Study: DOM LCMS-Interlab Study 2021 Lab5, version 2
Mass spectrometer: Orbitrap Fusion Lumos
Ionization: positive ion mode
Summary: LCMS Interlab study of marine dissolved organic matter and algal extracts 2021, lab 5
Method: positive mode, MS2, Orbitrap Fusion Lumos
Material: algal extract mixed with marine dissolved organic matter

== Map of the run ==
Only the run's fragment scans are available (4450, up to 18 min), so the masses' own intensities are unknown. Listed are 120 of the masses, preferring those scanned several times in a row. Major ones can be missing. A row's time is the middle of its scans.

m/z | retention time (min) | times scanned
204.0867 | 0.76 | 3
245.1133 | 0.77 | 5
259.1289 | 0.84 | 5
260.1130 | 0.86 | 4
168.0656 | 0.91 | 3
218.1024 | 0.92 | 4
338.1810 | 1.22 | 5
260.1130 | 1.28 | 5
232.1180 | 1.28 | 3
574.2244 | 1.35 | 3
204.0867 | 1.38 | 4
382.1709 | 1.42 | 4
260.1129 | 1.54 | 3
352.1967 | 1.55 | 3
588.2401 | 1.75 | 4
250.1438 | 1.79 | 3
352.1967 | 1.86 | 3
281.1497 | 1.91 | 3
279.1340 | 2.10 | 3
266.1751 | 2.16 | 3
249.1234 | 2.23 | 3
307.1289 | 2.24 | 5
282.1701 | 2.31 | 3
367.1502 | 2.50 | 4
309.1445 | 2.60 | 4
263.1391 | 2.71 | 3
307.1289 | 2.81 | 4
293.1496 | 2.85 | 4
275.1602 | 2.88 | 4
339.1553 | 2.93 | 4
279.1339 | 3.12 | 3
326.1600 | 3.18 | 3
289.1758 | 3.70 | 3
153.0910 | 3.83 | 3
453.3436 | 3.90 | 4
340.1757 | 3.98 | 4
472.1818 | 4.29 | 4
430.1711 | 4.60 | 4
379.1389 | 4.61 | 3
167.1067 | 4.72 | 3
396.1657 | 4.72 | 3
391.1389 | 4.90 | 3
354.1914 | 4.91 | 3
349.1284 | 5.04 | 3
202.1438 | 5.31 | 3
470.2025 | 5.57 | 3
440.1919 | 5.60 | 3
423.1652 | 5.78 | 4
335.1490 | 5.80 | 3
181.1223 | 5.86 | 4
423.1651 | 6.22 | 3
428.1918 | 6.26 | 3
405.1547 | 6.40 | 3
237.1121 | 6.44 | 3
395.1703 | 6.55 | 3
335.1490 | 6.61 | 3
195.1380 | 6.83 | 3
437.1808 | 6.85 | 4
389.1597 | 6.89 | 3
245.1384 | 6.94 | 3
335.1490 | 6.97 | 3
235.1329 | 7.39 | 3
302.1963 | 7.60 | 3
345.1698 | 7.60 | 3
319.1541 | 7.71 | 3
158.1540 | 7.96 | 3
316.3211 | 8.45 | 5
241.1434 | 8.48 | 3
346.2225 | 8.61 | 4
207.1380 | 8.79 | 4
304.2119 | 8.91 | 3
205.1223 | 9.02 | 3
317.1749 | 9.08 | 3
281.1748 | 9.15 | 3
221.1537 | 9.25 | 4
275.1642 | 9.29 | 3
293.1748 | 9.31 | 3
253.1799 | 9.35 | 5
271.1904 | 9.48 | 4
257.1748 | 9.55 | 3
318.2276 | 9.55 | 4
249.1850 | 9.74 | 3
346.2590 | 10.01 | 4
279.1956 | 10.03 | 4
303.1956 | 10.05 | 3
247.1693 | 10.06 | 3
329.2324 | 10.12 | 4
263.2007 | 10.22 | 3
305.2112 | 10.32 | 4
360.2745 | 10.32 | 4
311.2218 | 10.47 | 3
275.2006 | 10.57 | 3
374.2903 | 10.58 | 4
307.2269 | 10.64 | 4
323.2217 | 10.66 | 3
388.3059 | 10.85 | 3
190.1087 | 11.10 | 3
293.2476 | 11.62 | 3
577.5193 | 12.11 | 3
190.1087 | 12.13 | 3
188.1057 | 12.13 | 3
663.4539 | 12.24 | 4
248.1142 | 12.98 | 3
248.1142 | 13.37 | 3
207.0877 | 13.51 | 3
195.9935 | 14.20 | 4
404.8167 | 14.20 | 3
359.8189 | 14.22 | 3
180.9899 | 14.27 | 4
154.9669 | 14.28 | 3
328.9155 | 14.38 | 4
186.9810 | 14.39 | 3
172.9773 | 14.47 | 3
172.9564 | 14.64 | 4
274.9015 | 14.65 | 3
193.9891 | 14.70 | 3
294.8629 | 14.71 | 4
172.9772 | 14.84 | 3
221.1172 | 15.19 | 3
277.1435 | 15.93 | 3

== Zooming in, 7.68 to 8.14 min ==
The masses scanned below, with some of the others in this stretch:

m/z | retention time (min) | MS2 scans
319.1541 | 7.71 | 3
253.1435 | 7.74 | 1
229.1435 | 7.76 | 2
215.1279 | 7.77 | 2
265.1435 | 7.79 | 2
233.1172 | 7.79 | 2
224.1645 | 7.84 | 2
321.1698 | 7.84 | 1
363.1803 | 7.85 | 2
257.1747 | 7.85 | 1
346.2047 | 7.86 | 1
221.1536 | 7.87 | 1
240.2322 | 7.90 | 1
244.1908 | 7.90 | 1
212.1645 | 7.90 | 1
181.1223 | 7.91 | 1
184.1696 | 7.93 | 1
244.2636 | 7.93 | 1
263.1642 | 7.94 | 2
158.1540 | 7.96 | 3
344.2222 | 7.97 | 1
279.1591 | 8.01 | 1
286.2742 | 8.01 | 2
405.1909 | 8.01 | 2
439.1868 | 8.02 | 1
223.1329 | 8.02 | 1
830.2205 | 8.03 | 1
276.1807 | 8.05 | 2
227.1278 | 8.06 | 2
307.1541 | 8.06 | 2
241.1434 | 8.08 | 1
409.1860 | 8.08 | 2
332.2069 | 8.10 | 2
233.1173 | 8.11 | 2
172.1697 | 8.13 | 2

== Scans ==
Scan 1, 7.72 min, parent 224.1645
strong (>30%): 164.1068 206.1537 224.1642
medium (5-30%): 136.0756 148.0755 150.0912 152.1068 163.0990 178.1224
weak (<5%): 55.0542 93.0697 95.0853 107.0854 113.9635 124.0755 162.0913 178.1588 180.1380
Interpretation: Ion C13H22NO2+, likely [M+H]+ of C13H21NO2; structure open.

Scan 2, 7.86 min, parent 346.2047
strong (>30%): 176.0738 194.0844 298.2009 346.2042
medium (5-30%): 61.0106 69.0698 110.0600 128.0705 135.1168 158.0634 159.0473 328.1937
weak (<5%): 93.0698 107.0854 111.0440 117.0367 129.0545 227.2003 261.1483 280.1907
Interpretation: Ion formula probably C17H32NO4S+.

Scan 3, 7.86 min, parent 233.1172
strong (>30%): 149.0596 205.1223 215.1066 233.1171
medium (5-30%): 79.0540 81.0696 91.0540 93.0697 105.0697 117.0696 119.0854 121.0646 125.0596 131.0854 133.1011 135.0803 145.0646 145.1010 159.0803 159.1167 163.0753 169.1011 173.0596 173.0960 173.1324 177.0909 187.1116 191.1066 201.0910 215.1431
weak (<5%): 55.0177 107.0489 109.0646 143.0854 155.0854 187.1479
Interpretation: The ion is C14H17O3+.

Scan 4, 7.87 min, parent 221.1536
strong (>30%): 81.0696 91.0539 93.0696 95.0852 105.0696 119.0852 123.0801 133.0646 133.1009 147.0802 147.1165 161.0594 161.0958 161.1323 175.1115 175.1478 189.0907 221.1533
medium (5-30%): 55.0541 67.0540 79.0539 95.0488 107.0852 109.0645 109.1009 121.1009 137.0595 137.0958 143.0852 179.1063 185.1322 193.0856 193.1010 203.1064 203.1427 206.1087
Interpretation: The ion is C14H21O2+.

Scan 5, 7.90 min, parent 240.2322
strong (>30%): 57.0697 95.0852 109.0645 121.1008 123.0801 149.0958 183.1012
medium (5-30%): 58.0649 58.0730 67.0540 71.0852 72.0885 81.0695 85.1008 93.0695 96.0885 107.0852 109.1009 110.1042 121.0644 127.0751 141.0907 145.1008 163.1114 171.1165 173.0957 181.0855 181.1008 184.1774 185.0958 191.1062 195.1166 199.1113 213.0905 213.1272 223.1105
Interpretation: Ion C15H30NO+, likely [M+NH4]+ of C15H26O; structure open.

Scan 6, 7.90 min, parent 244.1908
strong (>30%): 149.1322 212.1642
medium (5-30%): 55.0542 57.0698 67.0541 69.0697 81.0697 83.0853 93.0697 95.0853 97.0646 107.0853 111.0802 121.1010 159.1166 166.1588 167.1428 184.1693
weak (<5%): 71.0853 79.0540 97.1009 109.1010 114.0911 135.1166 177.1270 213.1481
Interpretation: Ion C13H26NO3+, likely [M+H]+ of C13H25NO3; structure open. Likely class: Fatty Acyls.

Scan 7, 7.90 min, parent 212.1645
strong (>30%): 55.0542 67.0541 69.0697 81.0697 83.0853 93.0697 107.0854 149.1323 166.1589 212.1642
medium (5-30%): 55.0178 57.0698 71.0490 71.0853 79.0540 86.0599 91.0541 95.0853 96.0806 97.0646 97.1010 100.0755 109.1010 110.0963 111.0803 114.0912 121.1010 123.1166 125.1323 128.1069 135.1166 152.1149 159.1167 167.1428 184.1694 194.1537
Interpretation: Level 3: related to the [M+H-H2O]+ ion of Dodecanedioic acid, O=C(O)CCCCCCCCCCC(=O)O, with +HN -O (-0.9840 Da). Ion formula C12H22NO2+. Most simply O replaced by NH (such as acid to amide), position undetermined. The link is tentative.

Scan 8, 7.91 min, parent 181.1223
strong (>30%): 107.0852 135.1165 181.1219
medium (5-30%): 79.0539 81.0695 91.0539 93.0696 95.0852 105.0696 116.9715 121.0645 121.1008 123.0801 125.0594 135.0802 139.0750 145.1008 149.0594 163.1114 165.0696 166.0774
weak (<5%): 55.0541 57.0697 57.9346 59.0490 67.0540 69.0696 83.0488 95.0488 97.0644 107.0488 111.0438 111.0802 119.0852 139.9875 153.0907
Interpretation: Putatively Dihydroactinidiolide (C11H16O2, [M+H]+): CC1(C)CCCC2(C)OC(=O)C=C12 Isomers are not excluded. Class: Organoheterocyclic compounds > Benzofurans.

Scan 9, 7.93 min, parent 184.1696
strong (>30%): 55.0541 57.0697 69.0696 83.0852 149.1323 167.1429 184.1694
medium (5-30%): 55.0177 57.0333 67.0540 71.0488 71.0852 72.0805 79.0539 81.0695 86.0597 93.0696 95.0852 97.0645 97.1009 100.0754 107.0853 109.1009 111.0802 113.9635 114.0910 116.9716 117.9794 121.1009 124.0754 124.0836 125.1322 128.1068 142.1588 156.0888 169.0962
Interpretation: The ion is C11H22NO+.

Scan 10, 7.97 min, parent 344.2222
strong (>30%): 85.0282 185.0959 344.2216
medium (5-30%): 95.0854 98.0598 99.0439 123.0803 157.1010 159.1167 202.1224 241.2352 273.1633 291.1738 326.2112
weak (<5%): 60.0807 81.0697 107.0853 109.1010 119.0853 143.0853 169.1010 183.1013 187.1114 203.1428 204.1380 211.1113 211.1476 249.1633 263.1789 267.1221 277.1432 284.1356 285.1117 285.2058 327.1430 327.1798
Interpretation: Ion C21H30NO3+, likely [M+H]+ of C21H29NO3; structure open.

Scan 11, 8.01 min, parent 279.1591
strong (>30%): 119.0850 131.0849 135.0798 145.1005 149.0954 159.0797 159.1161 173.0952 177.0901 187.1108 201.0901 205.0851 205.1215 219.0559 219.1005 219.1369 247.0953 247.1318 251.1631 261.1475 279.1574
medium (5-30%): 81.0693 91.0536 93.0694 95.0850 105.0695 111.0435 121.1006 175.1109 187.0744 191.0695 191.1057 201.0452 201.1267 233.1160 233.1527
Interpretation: The ion is C16H23O4+.

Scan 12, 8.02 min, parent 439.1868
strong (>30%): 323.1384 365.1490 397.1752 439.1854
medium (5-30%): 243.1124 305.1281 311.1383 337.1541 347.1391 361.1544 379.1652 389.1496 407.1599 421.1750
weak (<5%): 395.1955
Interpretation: Ion C24H27N2O6+, likely [M+H]+ of C24H26N2O6; structure open.

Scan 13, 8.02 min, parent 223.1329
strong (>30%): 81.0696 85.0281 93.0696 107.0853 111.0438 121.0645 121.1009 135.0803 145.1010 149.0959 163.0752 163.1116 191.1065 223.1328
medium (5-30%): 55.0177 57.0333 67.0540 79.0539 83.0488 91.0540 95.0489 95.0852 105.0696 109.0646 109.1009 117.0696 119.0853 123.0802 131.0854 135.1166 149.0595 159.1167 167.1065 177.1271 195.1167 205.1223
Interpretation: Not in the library, but it fragments like Eremofortin B (CC(C)=C1CC2(C)C(=CC1=O)C1OC1C(O)C2C) offset by -26.0157 = -C2H2. Ion C13H19O3+, neutral C13H18O3. The scaffold is a hypothesis.

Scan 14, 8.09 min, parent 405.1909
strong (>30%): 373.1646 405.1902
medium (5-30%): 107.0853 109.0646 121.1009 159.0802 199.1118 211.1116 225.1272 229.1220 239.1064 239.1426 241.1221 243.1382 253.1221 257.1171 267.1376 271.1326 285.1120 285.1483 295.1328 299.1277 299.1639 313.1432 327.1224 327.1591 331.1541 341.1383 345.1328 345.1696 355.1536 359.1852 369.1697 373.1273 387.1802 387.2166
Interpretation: Ion C22H29O7+, likely [M+H]+ of C22H28O7; structure open.

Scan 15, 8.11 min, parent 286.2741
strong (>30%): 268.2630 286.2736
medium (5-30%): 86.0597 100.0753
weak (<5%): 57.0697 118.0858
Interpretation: Ion C17H36NO2+, likely [M+H]+ of C17H35NO2; structure open.

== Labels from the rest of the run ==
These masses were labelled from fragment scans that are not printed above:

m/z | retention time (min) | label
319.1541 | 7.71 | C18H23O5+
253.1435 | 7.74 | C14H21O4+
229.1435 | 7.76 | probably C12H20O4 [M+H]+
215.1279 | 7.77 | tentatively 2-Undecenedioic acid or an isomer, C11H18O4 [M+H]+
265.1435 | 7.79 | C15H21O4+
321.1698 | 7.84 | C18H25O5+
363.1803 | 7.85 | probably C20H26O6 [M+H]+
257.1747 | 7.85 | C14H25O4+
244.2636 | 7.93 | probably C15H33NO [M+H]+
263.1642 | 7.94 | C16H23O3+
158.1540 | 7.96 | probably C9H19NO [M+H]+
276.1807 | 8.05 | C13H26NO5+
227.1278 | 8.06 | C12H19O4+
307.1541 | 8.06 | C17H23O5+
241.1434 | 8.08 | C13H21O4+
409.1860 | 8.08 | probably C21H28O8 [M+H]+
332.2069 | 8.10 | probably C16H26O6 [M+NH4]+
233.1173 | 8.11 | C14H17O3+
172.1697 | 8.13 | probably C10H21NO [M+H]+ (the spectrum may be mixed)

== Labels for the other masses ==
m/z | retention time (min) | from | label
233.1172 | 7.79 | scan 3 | C14H17O3+
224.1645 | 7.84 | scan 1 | probably C13H21NO2 [M+H]+
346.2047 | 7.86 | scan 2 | tentatively C17H32NO4S+
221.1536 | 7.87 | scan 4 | C14H21O2+
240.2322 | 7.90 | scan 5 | probably C15H26O [M+NH4]+
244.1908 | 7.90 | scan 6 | probably C13H25NO3 [M+H]+
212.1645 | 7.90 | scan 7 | C12H22NO2+
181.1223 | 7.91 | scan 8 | putatively Dihydroactinidiolide, C11H16O2 [M+H]+
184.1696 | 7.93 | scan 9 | C11H22NO+
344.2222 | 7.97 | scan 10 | probably C21H29NO3 [M+H]+
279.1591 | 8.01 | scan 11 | C16H23O4+
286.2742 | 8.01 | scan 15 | probably C17H35NO2 [M+H]+
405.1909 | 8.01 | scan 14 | probably C22H28O7 [M+H]+
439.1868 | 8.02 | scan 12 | probably C24H26N2O6 [M+H]+
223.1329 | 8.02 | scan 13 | C13H19O3+
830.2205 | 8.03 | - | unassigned